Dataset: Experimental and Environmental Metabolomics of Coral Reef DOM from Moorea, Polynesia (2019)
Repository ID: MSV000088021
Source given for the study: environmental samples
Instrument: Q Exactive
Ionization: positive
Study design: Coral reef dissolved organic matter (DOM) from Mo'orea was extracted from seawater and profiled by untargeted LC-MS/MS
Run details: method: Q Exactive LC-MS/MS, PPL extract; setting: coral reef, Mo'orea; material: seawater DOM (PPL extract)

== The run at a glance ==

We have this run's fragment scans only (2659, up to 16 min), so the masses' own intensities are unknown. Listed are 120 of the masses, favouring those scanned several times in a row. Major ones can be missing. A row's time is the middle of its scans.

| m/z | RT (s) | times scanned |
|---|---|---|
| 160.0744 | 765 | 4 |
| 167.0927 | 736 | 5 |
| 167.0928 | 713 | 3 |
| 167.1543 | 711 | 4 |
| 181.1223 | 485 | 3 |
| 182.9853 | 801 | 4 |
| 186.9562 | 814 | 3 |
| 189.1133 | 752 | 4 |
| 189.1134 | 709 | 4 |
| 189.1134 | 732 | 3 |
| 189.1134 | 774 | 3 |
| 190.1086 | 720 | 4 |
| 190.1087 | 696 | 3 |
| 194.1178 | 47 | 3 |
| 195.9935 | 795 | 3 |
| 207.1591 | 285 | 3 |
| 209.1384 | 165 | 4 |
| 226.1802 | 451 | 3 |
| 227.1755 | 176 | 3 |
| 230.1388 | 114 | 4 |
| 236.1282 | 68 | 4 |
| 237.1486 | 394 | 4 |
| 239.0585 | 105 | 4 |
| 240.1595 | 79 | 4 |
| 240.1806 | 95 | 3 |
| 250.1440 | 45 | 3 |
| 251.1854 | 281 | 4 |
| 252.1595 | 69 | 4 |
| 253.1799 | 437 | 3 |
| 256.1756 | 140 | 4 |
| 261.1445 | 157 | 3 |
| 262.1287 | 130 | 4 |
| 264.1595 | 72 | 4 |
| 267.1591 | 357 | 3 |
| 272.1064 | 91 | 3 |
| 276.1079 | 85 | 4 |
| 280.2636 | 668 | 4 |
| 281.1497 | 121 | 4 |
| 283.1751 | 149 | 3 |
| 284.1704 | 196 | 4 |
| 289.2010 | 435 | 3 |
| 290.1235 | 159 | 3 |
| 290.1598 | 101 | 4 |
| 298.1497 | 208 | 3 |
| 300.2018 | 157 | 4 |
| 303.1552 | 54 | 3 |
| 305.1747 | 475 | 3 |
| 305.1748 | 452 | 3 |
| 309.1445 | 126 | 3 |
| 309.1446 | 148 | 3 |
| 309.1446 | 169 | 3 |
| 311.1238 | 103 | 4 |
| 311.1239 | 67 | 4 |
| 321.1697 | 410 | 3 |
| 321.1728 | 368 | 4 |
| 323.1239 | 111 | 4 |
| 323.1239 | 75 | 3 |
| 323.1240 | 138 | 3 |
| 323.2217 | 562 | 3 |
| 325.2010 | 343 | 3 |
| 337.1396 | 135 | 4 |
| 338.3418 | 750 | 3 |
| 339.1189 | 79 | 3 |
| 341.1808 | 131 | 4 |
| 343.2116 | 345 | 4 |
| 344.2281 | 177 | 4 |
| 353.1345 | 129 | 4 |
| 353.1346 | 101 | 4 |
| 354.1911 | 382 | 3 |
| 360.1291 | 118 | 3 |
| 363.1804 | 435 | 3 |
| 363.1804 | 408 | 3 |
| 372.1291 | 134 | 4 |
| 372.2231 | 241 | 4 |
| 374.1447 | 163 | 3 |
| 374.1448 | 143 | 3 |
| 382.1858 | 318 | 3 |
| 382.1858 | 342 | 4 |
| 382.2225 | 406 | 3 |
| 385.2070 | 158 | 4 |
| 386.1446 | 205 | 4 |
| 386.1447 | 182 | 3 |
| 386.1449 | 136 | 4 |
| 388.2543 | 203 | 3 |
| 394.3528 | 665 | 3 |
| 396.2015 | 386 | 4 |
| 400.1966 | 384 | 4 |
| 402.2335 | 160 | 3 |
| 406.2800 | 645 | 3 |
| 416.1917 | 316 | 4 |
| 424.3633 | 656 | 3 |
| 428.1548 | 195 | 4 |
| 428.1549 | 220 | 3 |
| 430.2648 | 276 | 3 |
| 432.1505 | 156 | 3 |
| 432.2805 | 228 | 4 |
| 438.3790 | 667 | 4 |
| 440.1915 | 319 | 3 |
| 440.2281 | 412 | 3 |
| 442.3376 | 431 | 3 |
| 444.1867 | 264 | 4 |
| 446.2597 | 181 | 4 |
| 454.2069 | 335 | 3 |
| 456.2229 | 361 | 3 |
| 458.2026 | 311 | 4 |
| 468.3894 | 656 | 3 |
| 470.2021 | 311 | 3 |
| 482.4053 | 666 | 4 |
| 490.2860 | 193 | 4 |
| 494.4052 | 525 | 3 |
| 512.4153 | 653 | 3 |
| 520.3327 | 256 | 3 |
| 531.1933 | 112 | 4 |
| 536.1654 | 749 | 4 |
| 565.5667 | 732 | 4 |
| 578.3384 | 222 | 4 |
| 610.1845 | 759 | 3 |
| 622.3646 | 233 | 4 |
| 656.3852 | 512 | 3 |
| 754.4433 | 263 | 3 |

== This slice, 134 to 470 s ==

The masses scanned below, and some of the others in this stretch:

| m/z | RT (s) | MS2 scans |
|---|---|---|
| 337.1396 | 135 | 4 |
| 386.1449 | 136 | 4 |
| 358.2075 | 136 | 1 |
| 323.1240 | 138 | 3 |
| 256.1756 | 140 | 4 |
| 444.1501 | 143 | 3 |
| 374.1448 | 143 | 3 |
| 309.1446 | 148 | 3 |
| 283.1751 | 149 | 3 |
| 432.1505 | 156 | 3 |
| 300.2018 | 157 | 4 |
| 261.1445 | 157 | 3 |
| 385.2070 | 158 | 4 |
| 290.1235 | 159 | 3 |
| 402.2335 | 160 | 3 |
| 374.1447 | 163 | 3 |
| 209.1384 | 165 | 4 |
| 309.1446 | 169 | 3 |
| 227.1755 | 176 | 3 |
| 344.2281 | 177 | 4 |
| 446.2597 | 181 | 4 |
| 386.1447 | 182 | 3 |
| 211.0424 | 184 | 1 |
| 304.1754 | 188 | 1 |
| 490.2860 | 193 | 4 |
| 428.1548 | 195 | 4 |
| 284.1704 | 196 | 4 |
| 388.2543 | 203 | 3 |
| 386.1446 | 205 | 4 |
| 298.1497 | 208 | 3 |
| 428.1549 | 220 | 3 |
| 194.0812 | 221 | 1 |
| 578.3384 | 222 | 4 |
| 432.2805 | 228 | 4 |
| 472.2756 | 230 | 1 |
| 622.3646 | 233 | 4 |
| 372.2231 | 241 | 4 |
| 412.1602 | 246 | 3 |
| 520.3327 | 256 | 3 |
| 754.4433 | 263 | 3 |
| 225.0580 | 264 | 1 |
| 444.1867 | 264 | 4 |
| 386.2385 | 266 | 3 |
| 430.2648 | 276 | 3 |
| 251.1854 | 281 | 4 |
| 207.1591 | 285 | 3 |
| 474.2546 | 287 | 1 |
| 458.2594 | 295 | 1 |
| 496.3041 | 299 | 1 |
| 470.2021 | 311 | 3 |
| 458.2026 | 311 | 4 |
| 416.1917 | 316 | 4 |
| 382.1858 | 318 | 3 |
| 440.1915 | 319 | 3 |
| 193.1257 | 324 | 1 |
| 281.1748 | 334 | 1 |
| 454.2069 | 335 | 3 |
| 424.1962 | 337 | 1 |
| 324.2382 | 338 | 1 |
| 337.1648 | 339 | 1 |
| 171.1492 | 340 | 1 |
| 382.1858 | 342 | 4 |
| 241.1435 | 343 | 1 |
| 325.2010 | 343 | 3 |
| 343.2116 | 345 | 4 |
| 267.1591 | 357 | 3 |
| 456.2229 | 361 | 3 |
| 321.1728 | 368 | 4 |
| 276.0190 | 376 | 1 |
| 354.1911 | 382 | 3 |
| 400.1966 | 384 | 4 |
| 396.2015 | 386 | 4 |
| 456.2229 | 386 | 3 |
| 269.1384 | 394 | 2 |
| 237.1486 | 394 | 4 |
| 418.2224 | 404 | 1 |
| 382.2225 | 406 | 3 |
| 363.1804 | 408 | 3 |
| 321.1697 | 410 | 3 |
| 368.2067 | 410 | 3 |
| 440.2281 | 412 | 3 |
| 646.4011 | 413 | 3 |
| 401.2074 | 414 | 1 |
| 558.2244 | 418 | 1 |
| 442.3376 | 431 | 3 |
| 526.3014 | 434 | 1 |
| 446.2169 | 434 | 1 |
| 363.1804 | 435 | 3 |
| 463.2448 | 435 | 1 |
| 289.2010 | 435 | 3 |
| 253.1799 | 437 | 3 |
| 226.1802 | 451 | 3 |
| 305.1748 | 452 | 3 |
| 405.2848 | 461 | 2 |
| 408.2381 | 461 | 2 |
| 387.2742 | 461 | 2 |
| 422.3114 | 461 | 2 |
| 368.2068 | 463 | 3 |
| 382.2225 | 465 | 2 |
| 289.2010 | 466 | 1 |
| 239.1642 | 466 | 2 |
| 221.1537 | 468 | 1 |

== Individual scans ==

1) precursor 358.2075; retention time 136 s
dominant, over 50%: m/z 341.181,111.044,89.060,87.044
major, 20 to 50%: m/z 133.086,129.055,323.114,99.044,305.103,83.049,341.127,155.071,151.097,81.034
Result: The ion is C14H32NO9+. (p = 0.98).
Peak formulas, by exact mass: 341.181 C14H29O9+ (NH3 lost); 155.071 C8H11O3+; 151.097 C6H15O4+; 133.086 C6H13O3+; 129.055 C6H9O3+; 111.044 C6H7O2+; 99.044 C5H7O2+; 89.060 C4H9O2+; 87.044 C4H7O2+; 83.049 C5H7O+; 81.034 C5H5O+

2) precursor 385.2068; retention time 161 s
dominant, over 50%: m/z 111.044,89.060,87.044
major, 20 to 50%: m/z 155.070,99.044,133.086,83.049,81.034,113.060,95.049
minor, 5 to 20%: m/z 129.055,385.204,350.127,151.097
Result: Likely formula C16H32O10 ([M+H]+, ion C16H33O10+). (p = 0.97). Likely class: Organooxygen compounds.
Peak formulas, by exact mass: 385.204 C16H33O10+ precursor; 155.070 C8H11O3+; 151.097 C6H15O4+; 133.086 C6H13O3+; 129.055 C6H9O3+; 113.060 C6H9O2+; 111.044 C6H7O2+; 99.044 C5H7O2+; 95.049 C6H7O+; 89.060 C4H9O2+; 87.044 C4H7O2+; 83.049 C5H7O+; 81.034 C5H5O+

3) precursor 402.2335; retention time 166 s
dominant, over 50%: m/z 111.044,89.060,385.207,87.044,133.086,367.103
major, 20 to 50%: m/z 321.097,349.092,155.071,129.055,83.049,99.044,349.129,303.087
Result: Appears at about the same time as scan 2, and together they fit one molecule, C16H32O10, as [M+H]+ there and [M+NH4]+ here. That would make the ion C16H36NO10+.
Peak formulas, by exact mass: 385.207 C16H33O10+ (NH3 lost); 155.071 C8H11O3+; 133.086 C6H13O3+; 129.055 C6H9O3+; 111.044 C6H7O2+; 99.044 C5H7O2+; 89.060 C4H9O2+; 87.044 C4H7O2+; 83.049 C5H7O+

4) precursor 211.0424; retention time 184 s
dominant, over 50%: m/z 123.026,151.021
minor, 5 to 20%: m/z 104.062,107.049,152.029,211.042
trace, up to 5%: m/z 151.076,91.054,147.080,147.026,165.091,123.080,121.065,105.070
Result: The ion is C10H11O3S+. (p = 0.99).
Peak formulas, by exact mass: 211.042 C10H11O3S+ precursor; 151.021 C8H7OS+ (C2H4O2 lost); 123.026 C7H7S+ (C3H4O3 lost); 107.049 C7H7O+ (C3H4O2S lost); 104.062 C8H8+•

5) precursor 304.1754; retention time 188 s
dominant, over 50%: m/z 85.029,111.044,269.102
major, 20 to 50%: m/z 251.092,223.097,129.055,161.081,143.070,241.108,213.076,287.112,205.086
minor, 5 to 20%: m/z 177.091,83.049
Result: [M+H]+ of CAR 7:1;O2, C14H25NO6 (rule-based lipid annotation).
Peak formulas, by exact mass: 241.108 C12H17O5+; 223.097 C12H15O4+; 205.086 C12H13O3+; 177.091 C11H13O2+; 161.081 C7H13O4+ (C7H13NO2 lost); 143.070 C7H11O3+ (C7H15NO3 lost); 129.055 C6H9O3+ (C8H17NO3 lost); 111.044 C6H7O2+ (C8H19NO4 lost); 85.029 C4H5O2+; 83.049 C5H7O+

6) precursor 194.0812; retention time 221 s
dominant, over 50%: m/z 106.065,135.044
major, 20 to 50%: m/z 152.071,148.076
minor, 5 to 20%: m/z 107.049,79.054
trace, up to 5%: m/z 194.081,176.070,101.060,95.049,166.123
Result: Likely formula C10H11NO3 ([M+H]+, ion C10H12NO3+). (p = 0.97). Likely class: Carboxylic acids and derivatives.
Peak formulas, by exact mass: 194.081 C10H12NO3+ precursor; 152.071 C8H10NO2+ (C2H2O lost); 148.076 C9H10NO+ (CH2O2 lost); 135.044 C8H7O2+ (C2H5NO lost); 107.049 C7H7O+ (C3H5NO2 lost); 106.065 C7H8N+ (C3H4O3 lost); 79.054 C6H7+ (C4H5NO3 lost)
Structure candidates for C10H11NO3 [M+H]+, most likely first: 0.50 N-acetyl-alpha-phenylglycine, CC(=O)NC(C(=O)O)c1ccccc1; 0.50 other

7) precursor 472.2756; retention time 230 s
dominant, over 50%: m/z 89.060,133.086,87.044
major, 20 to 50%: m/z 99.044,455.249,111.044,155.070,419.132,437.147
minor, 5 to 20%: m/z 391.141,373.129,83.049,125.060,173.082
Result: Likely formula C20H38O11 ([M+NH4]+, ion C20H42NO11+). (p = 0.92).
Peak formulas, by exact mass: 455.249 C20H39O11+ (NH3 lost); 173.082 C8H13O4+; 155.070 C8H11O3+; 133.086 C6H13O3+; 125.060 C7H9O2+; 111.044 C6H7O2+; 99.044 C5H7O2+; 89.060 C4H9O2+; 87.044 C4H7O2+; 83.049 C5H7O+
Structure candidates for C20H38O11 [M+NH4]+, most likely first: 0.12 OCCOCCOCCOCCOC1COC2C(OCCOCCOCCO)COC12 (in silico); 0.03 OCCOCCOCCOCCOC=COC=COCCOCCOCCOCCO (in silico); 0.85 other

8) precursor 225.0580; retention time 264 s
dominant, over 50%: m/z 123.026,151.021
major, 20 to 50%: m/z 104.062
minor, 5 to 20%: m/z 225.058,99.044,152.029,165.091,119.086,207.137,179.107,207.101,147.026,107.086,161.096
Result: The ion is C11H13O3S+. (p = 0.99).
Peak formulas, by exact mass: 225.058 C11H13O3S+ precursor; 165.091 C10H13O2+ (COS lost); 161.096 C11H13O+ (O2S lost); 152.029 C8H8OS+•; 151.021 C8H7OS+ (C3H6O2 lost); 147.026 C9H7S+ (C2H6O3 lost); 123.026 C7H7S+ (C4H6O3 lost); 119.086 C9H11+ (C2H2O3S lost); 107.086 C8H11+ (C3H2O3S lost); 104.062 C8H8+•; 99.044 C5H7O2+ (C6H6OS lost)

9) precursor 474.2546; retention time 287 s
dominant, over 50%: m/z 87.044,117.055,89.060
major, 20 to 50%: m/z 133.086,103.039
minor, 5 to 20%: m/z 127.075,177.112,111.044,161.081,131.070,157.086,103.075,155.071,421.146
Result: Likely formula C19H36O12 ([M+NH4]+, ion C19H40NO12+). (p = 0.91). Likely class: Carboxylic acids and derivatives.
Peak formulas, by exact mass: 177.112 C8H17O4+; 161.081 C7H13O4+; 157.086 C8H13O3+; 155.071 C8H11O3+; 133.086 C6H13O3+; 131.070 C6H11O3+; 127.075 C7H11O2+; 117.055 C5H9O3+; 111.044 C6H7O2+; 103.075 C5H11O2+; 103.039 C4H7O3+; 89.060 C4H9O2+; 87.044 C4H7O2+
Structure candidates for C19H36O12 [M+NH4]+, most likely first: 0.46 COC(=O)COCCOCCOCCOCCOCCOCCOCCOCC(=O)O; 0.54 other

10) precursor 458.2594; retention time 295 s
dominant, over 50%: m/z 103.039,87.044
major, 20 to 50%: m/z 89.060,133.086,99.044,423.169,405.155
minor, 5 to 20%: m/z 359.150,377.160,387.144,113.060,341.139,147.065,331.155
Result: Likely formula C19H36O11 ([M+NH4]+, ion C19H40NO11+). (p = 0.98). Likely class: Carboxylic acids and derivatives.
Peak formulas, by exact mass: 147.065 C6H11O4+; 133.086 C6H13O3+; 113.060 C6H9O2+; 103.039 C4H7O3+; 99.044 C5H7O2+; 89.060 C4H9O2+; 87.044 C4H7O2+

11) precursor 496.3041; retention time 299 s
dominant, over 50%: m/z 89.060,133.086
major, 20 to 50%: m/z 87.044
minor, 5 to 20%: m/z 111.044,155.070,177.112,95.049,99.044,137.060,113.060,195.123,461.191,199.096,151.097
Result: Formula candidates: C23H47NO8P+, score 0.42. Small ions: 155.070 C8H11O3+, 151.097 C6H15O4+, 137.060 C8H9O2+, 133.086 C6H13O3+, 113.060 C6H9O2+, 111.044 C6H7O2+, 99.044 C5H7O2+, 95.049 C6H7O+, 89.060 C4H9O2+, 87.044 C4H7O2+. Often a marker: 133.086 (polyethylene glycol unit), 89.060 (polyethylene glycol unit); isomers are possible.

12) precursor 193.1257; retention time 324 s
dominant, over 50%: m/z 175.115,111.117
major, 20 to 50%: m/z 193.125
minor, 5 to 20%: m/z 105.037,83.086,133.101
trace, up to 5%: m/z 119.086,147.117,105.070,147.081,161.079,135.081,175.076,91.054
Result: Likely formula C9H20O2S ([M+H]+, ion C9H21O2S+). (p = 0.95).
Peak formulas, by exact mass: 193.125 C9H21O2S+ precursor; 175.115 C9H19OS+ (H2O lost); 111.117 C8H15+; 105.037 C4H9OS+ (C5H12O lost); 83.086 C6H11+
Structure candidates for C9H20O2S [M+H]+, most likely first: 0.12 CCCCCC(O)CC[S+](C)[O-] (in silico); 0.88 other

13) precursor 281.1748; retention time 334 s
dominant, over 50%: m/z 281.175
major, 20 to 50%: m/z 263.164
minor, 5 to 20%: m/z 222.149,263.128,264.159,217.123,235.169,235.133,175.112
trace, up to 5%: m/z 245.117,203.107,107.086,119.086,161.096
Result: The ion is C16H25O4+. (p = 0.99).
Peak formulas, by exact mass: 281.175 C16H25O4+ precursor; 263.164 C16H23O3+ (H2O lost); 235.169 C15H23O2+ (CH2O2 lost); 235.133 C14H19O3+ (C2H6O lost); 217.123 C14H17O2+; 203.107 C13H15O2+; 175.112 C12H15O+ (C4H10O3 lost); 161.096 C11H13O+ (C5H12O3 lost); 119.086 C9H11+ (C7H14O4 lost); 107.086 C8H11+ (C8H14O4 lost)

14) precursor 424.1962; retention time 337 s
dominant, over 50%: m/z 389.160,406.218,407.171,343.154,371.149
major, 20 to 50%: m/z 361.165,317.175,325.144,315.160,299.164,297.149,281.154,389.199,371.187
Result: Likely formula C21H26O8 ([M+NH4]+, ion C21H30NO8+). (p = 0.94).
Peak formulas, by exact mass: 407.171 C21H27O8+ (NH3 lost); 389.160 C21H25O7+ (H2O + NH3 lost); 371.149 C21H23O6+ (2 H2O + NH3 lost); 361.165 C20H25O6+ (CH5NO2 lost); 343.154 C20H23O5+; 325.144 C20H21O4+; 317.175 C19H25O4+ (C2H5NO4 lost); 315.160 C19H23O4+ (C2H7NO4 lost); 299.164 C19H23O3+ (C2H7NO5 lost); 297.149 C19H21O3+; 281.154 C19H21O2+

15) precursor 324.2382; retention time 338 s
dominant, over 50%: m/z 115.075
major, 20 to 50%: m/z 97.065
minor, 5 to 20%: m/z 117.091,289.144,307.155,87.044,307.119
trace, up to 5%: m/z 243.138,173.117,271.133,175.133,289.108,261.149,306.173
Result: Likely formula C15H30O6 ([M+NH4]+, ion C15H34NO6+). (p = 0.98).
Peak formulas, by exact mass: 173.117 C9H17O3+; 117.091 C6H13O2+; 115.075 C6H11O2+; 97.065 C6H9O+; 87.044 C4H7O2+

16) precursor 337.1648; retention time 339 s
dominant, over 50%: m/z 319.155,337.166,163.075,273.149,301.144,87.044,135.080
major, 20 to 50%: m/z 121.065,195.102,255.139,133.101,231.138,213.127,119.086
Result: Likely formula C18H24O6 ([M+H]+, ion C18H25O6+). (p = 0.89).
Peak formulas, by exact mass: 337.166 C18H25O6+ precursor; 319.155 C18H23O5+ (H2O lost); 301.144 C18H21O4+ (2 H2O lost); 273.149 C17H21O3+ (CH2O2 + H2O lost); 255.139 C17H19O2+; 231.138 C15H19O2+ (C3H6O4 lost); 213.127 C15H17O+ (C3H8O5 lost); 195.102 C11H15O3+ (C7H10O3 lost); 163.075 C10H11O2+ (C8H14O4 lost); 135.080 C9H11O+; 133.101 C10H13+; 121.065 C8H9O+; 119.086 C9H11+; 87.044 C4H7O2+

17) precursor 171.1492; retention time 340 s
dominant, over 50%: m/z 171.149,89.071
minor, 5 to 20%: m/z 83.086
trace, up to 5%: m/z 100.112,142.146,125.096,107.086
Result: Likely formula C9H18N2O ([M+H]+, ion C9H19N2O+). (p = 0.93).
Peak formulas, by exact mass: 171.149 C9H19N2O+ precursor; 89.071 C3H9N2O+ (C6H10 lost); 83.086 C6H11+ (C3H8N2O lost)
Structure candidates for C9H18N2O [M+H]+, most likely first: 0.08 2-amino-N-cyclohexylpropanamide, CC(N)C(=O)NC1CCCCC1; 0.04 2-(methylamino)-N-(1-methylcyclopentyl)acetamide, CNCC(=O)NC1(C)CCCC1; 0.04 1-Cyclohexyl-3-ethylurea, CCNC(=O)NC1CCCCC1; 0.84 other

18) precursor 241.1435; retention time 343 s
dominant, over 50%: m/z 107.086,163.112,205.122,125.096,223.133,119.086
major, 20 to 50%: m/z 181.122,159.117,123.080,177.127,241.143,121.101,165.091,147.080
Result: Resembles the [M+H]+ spectrum of 12-hydroxyjasmonic acid (O=C(O)CC1CCC(=O)C1CC=CCCO, m/z 227.1278); the precursor differs by +CH2. That gives C13H20O4 ([M+H]+). The formula is firmer than the structure.
Peak formulas, by exact mass: 241.143 C13H21O4+ precursor; 223.133 C13H19O3+ (H2O lost); 205.122 C13H17O2+ (2 H2O lost); 181.122 C11H17O2+ (C2H4O2 lost); 177.127 C12H17O+ (CH2O2 + H2O lost); 165.091 C10H13O2+ (C3H8O2 lost); 163.112 C11H15O+ (C2H6O3 lost); 159.117 C12H15+; 147.080 C10H11O+; 123.080 C8H11O+ (C5H10O3 lost); 121.101 C9H13+ (C4H8O4 lost); 119.086 C9H11+ (C4H10O4 lost); 107.086 C8H11+ (C5H10O4 lost)

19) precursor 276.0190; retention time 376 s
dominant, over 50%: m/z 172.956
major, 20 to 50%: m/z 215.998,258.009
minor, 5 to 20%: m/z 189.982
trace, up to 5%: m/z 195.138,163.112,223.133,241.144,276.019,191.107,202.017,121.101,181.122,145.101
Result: Likely formula C11H11Cl2NO3 ([M+H]+, ion C11H12Cl2NO3+). (p = 1.00). Likely class: Benzene and substituted derivatives.
Peak formulas, by exact mass: 276.019 C11H12Cl2NO3+ precursor; 258.009 C11H10Cl2NO2+ (H2O lost); 215.998 C9H8Cl2NO+ (C2H4O2 lost); 189.982 C7H6Cl2NO+ (C4H6O2 lost); 172.956 C7H3Cl2O+ (C4H9NO2 lost)
Structure candidates for C11H11Cl2NO3 [M+H]+, most likely first: 0.06 3-[(2,4-dichlorobenzoyl)amino]butanoic acid, CC(CC(=O)O)NC(=O)c1ccc(Cl)cc1Cl; 0.04 3-[(2,6-dichlorobenzoyl)amino]butanoic acid, CC(CC(=O)O)NC(=O)c1c(Cl)cccc1Cl; 0.90 other

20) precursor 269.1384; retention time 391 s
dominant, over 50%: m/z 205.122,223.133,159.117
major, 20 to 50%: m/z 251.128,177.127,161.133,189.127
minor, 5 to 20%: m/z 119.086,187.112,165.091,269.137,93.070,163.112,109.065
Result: Level 3: related to the [M+H]+ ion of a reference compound, CC1C(=O)OC2C1CCC1(C)C(=O)C(=O)C(O)C(C)C21, with -C (-12.0000 Da). So [M+H]+ of C14H20O5. Treat the relationship as a lead only.
Peak formulas, by exact mass: 269.137 C14H21O5+ precursor; 251.128 C14H19O4+ (H2O lost); 223.133 C13H19O3+ (CH2O2 lost); 205.122 C13H17O2+ (CH2O2 + H2O lost); 189.127 C13H17O+ (CH4O4 lost); 187.112 C13H15O+; 177.127 C12H17O+ (C2H4O4 lost); 165.091 C10H13O2+ (C4H8O3 lost); 163.112 C11H15O+ (C3H6O4 lost); 161.133 C12H17+ (C2H4O5 lost); 159.117 C12H15+ (C2H6O5 lost); 119.086 C9H11+ (C5H10O5 lost); 109.065 C7H9O+ (C7H12O4 lost); 93.070 C7H9+ (C7H12O5 lost)

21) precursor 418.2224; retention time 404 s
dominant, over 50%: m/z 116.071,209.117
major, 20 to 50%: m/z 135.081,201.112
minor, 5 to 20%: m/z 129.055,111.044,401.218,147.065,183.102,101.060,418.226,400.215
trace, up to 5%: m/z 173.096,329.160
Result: The ion is C23H32NO6+. (p = 0.99).
Peak formulas, by exact mass: 418.226 C23H32NO6+ precursor; 209.117 C12H17O3+; 201.112 C10H17O4+; 183.102 C10H15O3+; 173.096 C12H13O+; 147.065 C6H11O4+; 135.081 C9H11O+; 129.055 C6H9O3+; 116.071 C5H10NO2+; 111.044 C6H7O2+; 101.060 C5H9O2+

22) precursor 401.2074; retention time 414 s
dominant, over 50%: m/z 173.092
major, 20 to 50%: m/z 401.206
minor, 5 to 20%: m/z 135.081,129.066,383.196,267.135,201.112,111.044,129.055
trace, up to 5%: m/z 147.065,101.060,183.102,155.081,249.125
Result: Likely formula C22H28N2O5 ([M+H]+, ion C22H29N2O5+). (p = 0.97).
Peak formulas, by exact mass: 401.206 C22H29N2O5+ precursor; 383.196 C22H27N2O4+ (H2O lost); 267.135 C13H19N2O4+ (C9H10O lost); 201.112 C10H17O4+; 173.092 C7H13N2O3+; 135.081 C9H11O+; 129.066 C5H9N2O2+; 129.055 C6H9O3+; 111.044 C6H7O2+

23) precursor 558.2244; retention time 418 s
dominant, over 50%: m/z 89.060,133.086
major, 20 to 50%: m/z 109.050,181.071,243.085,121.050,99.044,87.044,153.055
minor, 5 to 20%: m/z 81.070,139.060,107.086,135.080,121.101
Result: Formula candidates: C18H40NO18+, score 0.37. Small ions: 153.055 C8H9O3+, 135.080 C9H11O+, 133.086 C6H13O3+, 121.101 C9H13+, 121.050 C4H9O4+, 109.050 C3H9O4+, 107.086 C8H11+, 99.044 C5H7O2+, 89.060 C4H9O2+, 87.044 C4H7O2+, 81.070 C6H9+. Often a marker: 133.086 (polyethylene glycol unit), 89.060 (polyethylene glycol unit); isomers are possible.

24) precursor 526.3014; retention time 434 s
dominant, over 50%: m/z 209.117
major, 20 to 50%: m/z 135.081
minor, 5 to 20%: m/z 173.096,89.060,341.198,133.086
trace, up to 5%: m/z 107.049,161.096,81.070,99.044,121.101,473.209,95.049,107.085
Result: Likely formula C27H40O9 ([M+NH4]+, ion C27H44NO9+). (p = 1.00). Likely class: Benzene and substituted derivatives.
Peak formulas, by exact mass: 209.117 C12H17O3+; 173.096 C12H13O+; 135.081 C9H11O+; 133.086 C6H13O3+; 89.060 C4H9O2+
Structure candidates for C27H40O9 [M+NH4]+, most likely first: 0.16 CC(C)(c1ccc(OCC(O)CO)cc1)c1ccc(OCC(O)COCCOCCOCCO)cc1 (in silico); 0.84 other

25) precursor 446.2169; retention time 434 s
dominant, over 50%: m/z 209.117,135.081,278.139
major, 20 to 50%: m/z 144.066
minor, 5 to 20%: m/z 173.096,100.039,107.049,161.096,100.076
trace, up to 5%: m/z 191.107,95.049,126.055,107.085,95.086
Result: The ion is C24H32NO7+. (p = 0.98). Likely class: Benzene and substituted derivatives.
Peak formulas, by exact mass: 278.139 C15H20NO4+ (C9H12O3 lost); 209.117 C12H17O3+; 173.096 C12H13O+; 161.096 C11H13O+; 144.066 C6H10NO3+; 135.081 C9H11O+; 107.049 C7H7O+; 100.076 C5H10NO+; 100.039 C4H6NO2+

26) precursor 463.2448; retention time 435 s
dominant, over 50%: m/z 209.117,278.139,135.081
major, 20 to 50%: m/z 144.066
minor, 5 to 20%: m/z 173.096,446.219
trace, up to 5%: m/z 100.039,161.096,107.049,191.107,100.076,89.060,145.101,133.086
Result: Likely formula C24H31NO7 ([M+NH4]+, ion C24H35N2O7+). (p = 0.92). Likely class: Benzene and substituted derivatives.
Peak formulas, by exact mass: 278.139 C15H20NO4+ (C9H15NO3 lost); 209.117 C12H17O3+; 173.096 C12H13O+; 161.096 C11H13O+; 144.066 C6H10NO3+; 135.081 C9H11O+; 100.039 C4H6NO2+

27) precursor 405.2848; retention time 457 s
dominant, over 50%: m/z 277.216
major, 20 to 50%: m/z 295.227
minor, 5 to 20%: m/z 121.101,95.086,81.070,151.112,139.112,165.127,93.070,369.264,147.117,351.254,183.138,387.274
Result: Tentatively the lipid MG 18:1;O3 (C21H40O7, [M+H]+). (p = 0.54).
Peak formulas, by exact mass: 387.274 C21H39O6+ (H2O lost); 369.264 C21H37O5+ (2 H2O lost); 351.254 C21H35O4+ (3 H2O lost); 295.227 C18H31O3+; 277.216 C18H29O2+; 183.138 C11H19O2+; 165.127 C11H17O+; 151.112 C10H15O+; 147.117 C11H15+; 139.112 C9H15O+; 121.101 C9H13+; 95.086 C7H11+; 93.070 C7H9+; 81.070 C6H9+

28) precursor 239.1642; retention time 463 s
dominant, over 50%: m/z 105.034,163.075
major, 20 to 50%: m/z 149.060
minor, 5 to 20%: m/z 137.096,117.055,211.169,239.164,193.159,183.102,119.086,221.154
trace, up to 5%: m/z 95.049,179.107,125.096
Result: The ion is C14H23O3+. (p = 0.97).
Peak formulas, by exact mass: 239.164 C14H23O3+ precursor; 221.154 C14H21O2+ (H2O lost); 211.169 C13H23O2+ (CO lost); 193.159 C13H21O+ (CH2O2 lost); 183.102 C10H15O3+ (C4H8 lost); 179.107 C11H15O2+ (C3H8O lost); 137.096 C9H13O+ (C5H10O2 lost); 119.086 C9H11+ (C5H12O3 lost); 117.055 C5H9O3+ (C9H14 lost); 105.034 C7H5O+; 95.049 C6H7O+ (C8H16O2 lost)

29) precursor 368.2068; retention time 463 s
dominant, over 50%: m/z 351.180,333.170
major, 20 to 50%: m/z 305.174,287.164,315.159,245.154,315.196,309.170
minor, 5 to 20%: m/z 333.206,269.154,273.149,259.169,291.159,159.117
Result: Likely formula C19H26O6 ([M+NH4]+, ion C19H30NO6+). (p = 0.99).
Peak formulas, by exact mass: 351.180 C19H27O6+ (NH3 lost); 333.170 C19H25O5+ (H2O + NH3 lost); 315.159 C19H23O4+ (2 H2O + NH3 lost); 309.170 C17H25O5+ (C2H5NO lost); 305.174 C18H25O4+ (CH5NO2 lost); 291.159 C17H23O4+ (C2H7NO2 lost); 287.164 C18H23O3+; 273.149 C17H21O3+; 269.154 C18H21O2+; 259.169 C17H23O2+ (C2H7NO4 lost); 245.154 C16H21O2+ (C3H9NO4 lost); 159.117 C12H15+

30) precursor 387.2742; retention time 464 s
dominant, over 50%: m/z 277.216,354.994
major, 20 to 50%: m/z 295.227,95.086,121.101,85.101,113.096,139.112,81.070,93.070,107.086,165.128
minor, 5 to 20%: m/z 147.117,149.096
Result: Elutes with scan 27, and together they fit one molecule, C21H40O7, as [M+H]+ there and [M+H-H2O]+ here. So this ion is probably C21H39O6+.
Peak formulas, by exact mass: 295.227 C18H31O3+ (C3H8O3 lost); 277.216 C18H29O2+; 165.128 C11H17O+; 149.096 C10H13O+; 147.117 C11H15+; 139.112 C9H15O+; 121.101 C9H13+; 113.096 C7H13O+; 107.086 C8H11+; 95.086 C7H11+; 93.070 C7H9+; 85.101 C6H13+; 81.070 C6H9+

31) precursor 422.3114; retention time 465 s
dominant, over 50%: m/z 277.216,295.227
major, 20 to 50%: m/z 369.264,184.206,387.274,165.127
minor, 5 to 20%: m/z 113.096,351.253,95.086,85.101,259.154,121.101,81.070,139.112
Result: Appears at about the same time as scan 27, and the two masses fit one molecule, C21H40O7, as [M+H]+ there and [M+NH4]+ here. The ion is then C21H44NO7+.
Peak formulas, by exact mass: 387.274 C21H39O6+ (H2O + NH3 lost); 369.264 C21H37O5+ (2 H2O + NH3 lost); 351.253 C21H35O4+; 295.227 C18H31O3+; 277.216 C18H29O2+; 184.206 C12H26N+; 165.127 C11H17O+; 139.112 C9H15O+; 121.101 C9H13+; 113.096 C7H13O+; 95.086 C7H11+; 85.101 C6H13+; 81.070 C6H9+

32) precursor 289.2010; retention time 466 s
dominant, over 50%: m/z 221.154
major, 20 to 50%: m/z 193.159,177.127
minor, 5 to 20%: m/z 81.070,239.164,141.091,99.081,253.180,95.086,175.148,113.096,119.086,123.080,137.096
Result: Likely formula C15H28O5 ([M+H]+, ion C15H29O5+). (p = 0.99).
Peak formulas, by exact mass: 253.180 C15H25O3+ (2 H2O lost); 239.164 C14H23O3+; 221.154 C14H21O2+; 193.159 C13H21O+; 177.127 C12H17O+; 175.148 C13H19+; 141.091 C8H13O2+ (C7H16O3 lost); 137.096 C9H13O+; 123.080 C8H11O+; 119.086 C9H11+; 113.096 C7H13O+ (C8H16O4 lost); 99.081 C6H11O+ (C9H18O4 lost); 95.086 C7H11+ (C8H18O5 lost); 81.070 C6H9+

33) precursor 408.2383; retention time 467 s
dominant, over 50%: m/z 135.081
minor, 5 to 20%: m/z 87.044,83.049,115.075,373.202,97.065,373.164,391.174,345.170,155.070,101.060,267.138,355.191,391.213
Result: Likely formula C22H30O6 ([M+NH4]+, ion C22H34NO6+). (p = 0.96).
Peak formulas, by exact mass: 373.202 C22H29O5+ (H2O + NH3 lost); 355.191 C22H27O4+ (2 H2O + NH3 lost); 345.170 C20H25O5+; 155.070 C8H11O3+; 135.081 C9H11O+; 115.075 C6H11O2+; 101.060 C5H9O2+; 97.065 C6H9O+; 87.044 C4H7O2+; 83.049 C5H7O+

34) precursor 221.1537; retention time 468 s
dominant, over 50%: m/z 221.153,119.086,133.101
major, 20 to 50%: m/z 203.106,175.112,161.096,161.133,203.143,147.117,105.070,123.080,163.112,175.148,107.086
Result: The ion is C14H21O2+. (p = 1.00).
Peak formulas, by exact mass: 221.153 C14H21O2+ precursor; 203.143 C14H19O+ (H2O lost); 175.148 C13H19+ (CH2O2 lost); 175.112 C12H15O+ (C2H6O lost); 163.112 C11H15O+ (C3H6O lost); 161.133 C12H17+ (C2H4O2 lost); 161.096 C11H13O+ (C3H8O lost); 147.117 C11H15+ (C3H6O2 lost); 133.101 C10H13+ (C4H8O2 lost); 123.080 C8H11O+ (C6H10O lost); 119.086 C9H11+ (C5H10O2 lost); 107.086 C8H11+ (C6H10O2 lost); 105.070 C8H9+ (C6H12O2 lost)

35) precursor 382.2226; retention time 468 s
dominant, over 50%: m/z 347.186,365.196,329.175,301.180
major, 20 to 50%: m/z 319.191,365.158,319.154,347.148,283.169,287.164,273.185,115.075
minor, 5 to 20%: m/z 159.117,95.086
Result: Likely formula C20H28O6 ([M+NH4]+, ion C20H32NO6+). (p = 0.99).
Peak formulas, by exact mass: 365.196 C20H29O6+ (NH3 lost); 347.186 C20H27O5+ (H2O + NH3 lost); 329.175 C20H25O4+ (2 H2O + NH3 lost); 319.191 C19H27O4+ (CH5NO2 lost); 319.154 C18H23O5+; 301.180 C19H25O3+; 287.164 C18H23O3+; 283.169 C19H23O2+; 273.185 C18H25O2+ (C2H7NO4 lost); 159.117 C12H15+; 115.075 C6H11O2+; 95.086 C7H11+

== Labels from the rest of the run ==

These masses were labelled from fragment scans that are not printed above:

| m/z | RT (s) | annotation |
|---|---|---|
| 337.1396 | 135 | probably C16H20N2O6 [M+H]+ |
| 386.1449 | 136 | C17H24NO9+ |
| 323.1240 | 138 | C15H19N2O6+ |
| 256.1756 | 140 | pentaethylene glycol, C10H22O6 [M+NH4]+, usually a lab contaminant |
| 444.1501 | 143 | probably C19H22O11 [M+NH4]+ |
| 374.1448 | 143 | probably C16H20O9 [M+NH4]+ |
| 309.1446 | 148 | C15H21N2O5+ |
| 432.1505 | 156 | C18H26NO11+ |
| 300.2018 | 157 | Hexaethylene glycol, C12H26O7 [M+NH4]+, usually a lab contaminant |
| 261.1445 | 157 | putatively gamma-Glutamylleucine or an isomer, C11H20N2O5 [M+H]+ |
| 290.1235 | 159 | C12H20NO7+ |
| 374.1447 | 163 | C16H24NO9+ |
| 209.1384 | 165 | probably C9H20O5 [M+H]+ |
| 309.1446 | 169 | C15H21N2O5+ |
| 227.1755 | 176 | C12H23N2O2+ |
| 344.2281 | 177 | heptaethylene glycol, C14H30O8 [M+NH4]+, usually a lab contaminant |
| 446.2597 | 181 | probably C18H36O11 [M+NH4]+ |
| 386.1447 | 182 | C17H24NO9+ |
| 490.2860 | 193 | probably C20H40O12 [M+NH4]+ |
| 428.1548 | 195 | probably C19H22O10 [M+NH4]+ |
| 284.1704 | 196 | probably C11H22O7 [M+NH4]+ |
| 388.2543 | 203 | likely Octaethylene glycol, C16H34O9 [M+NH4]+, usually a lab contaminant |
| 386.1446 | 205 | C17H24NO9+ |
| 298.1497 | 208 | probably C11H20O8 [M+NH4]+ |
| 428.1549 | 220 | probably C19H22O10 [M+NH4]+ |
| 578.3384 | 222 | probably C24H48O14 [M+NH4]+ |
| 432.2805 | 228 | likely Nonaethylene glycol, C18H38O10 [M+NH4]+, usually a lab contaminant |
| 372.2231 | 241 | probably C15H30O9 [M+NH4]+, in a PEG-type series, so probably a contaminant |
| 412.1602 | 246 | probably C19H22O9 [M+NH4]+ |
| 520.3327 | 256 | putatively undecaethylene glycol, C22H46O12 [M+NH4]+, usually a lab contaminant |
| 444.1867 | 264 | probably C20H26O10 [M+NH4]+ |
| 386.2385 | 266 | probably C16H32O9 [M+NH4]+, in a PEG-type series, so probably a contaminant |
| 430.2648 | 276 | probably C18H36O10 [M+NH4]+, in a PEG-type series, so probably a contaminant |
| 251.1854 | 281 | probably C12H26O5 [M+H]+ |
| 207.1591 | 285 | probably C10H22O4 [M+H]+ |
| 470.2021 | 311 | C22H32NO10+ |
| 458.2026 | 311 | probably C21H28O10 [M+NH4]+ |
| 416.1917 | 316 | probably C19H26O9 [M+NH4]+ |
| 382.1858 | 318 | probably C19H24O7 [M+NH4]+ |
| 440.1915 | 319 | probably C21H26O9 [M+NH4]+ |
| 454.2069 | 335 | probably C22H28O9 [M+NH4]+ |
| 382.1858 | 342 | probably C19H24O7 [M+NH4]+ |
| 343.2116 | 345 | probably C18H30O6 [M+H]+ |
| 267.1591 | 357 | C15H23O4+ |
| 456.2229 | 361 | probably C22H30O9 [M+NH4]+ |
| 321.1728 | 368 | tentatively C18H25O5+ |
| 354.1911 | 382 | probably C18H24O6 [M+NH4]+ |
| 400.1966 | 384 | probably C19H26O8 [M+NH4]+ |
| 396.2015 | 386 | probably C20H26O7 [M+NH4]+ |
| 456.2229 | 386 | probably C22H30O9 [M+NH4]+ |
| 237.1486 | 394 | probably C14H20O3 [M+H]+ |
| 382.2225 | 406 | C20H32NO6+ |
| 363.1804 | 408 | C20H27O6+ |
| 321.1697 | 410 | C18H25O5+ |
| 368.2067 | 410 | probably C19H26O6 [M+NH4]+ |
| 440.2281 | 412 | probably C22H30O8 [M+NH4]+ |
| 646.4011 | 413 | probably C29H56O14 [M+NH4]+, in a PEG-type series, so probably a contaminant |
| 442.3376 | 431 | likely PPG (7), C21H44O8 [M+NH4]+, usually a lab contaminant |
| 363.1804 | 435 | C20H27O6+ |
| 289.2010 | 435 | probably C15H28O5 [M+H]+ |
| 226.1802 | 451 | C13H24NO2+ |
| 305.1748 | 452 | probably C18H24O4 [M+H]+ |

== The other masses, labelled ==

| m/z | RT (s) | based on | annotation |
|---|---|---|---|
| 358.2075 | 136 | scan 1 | C14H32NO9+ |
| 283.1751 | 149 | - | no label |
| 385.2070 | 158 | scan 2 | probably C16H32O10 [M+H]+ |
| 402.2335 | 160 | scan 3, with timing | probably [M+NH4]+ of the molecule that gives 385.2070 (C16H32O10) |
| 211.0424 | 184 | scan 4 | C10H11O3S+ |
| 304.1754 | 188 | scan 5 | CAR 7:1;O2, C14H25NO6 [M+H]+ |
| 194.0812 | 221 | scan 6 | probably C10H11NO3 [M+H]+ |
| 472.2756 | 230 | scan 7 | probably C20H38O11 [M+NH4]+ |
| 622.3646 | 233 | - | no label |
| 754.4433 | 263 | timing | probably [2M+NH4]+ of the molecule that gives 386.2385 (C16H32O9), in a PEG-type series, so probably a contaminant |
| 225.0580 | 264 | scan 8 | C11H13O3S+ |
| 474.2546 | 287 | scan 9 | probably C19H36O12 [M+NH4]+ |
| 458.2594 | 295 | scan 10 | probably C19H36O11 [M+NH4]+ |
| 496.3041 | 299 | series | likely an ethoxylated polymer, in a series 44.026 Da apart in neutral mass |
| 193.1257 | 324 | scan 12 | probably C9H20O2S [M+H]+ |
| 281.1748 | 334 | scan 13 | C16H25O4+ |
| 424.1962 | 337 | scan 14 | probably C21H26O8 [M+NH4]+ |
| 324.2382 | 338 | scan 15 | probably C15H30O6 [M+NH4]+ |
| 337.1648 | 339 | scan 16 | probably C18H24O6 [M+H]+ |
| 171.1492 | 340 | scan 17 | probably C9H18N2O [M+H]+ |
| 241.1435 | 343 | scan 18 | probably C13H20O4 [M+H]+ |
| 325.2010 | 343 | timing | probably [M+H-H2O]+ of the molecule that gives 343.2116 (C18H30O6) |
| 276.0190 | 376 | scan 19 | probably C11H11Cl2NO3 [M+H]+ |
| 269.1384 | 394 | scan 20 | probably C14H20O5 [M+H]+ |
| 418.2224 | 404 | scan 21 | C23H32NO6+ |
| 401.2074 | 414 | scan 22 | probably C22H28N2O5 [M+H]+ |
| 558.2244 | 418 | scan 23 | no label |
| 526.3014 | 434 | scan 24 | probably C27H40O9 [M+NH4]+ |
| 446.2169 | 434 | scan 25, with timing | probably [M+H]+ of the molecule that gives 463.2448 (C24H31NO7) |
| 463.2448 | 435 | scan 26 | probably C24H31NO7 [M+NH4]+ |
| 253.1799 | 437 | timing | probably [M+H-2H2O]+ of the molecule that gives 289.2010 (C15H28O5) |
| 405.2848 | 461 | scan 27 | tentatively MG 18:1;O3, C21H40O7 [M+H]+ |
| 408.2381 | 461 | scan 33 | probably C22H30O6 [M+NH4]+ |
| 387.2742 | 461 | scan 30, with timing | probably [M+H-H2O]+ of the molecule that gives 405.2848 (tentatively MG 18:1;O3) |
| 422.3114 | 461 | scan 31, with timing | probably [M+NH4]+ of the molecule that gives 405.2848 (tentatively MG 18:1;O3) |
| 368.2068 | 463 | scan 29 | probably C19H26O6 [M+NH4]+ |
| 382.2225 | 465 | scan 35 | probably C20H28O6 [M+NH4]+ |
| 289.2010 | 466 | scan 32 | probably C15H28O5 [M+H]+ |
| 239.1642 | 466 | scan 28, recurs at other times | C14H23O3+ (perhaps background, or a peak's tail) |
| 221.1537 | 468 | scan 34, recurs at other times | C14H21O2+ (perhaps background, or a peak's tail) |

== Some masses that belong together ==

- At 158 s, 2 masses probably come from one molecule, C16H32O10: 385.2070 [M+H]+ and 402.2335 [M+NH4]+.
- At 266 s, 2 masses probably come from one molecule, C16H32O9, in a PEG-type series, so probably a contaminant: 386.2385 [M+NH4]+ and 754.4433 [2M+NH4]+.
- At 345 s, 2 masses probably come from one molecule, C18H30O6: 343.2116 [M+H]+ and 325.2010 [M+H-H2O]+.
- At 435 s, 2 masses probably come from one molecule, C24H31NO7: 463.2448 [M+NH4]+ and 446.2169 [M+H]+.
- At 435 s, 2 masses probably come from one molecule, C15H28O5: 289.2010 [M+H]+ and 253.1799 [M+H-2H2O]+.
- At 461 s, 3 masses probably come from one molecule, tentatively MG 18:1;O3 (C21H40O7): 405.2848 [M+H]+, 422.3114 [M+NH4]+ and 387.2742 [M+H-H2O]+.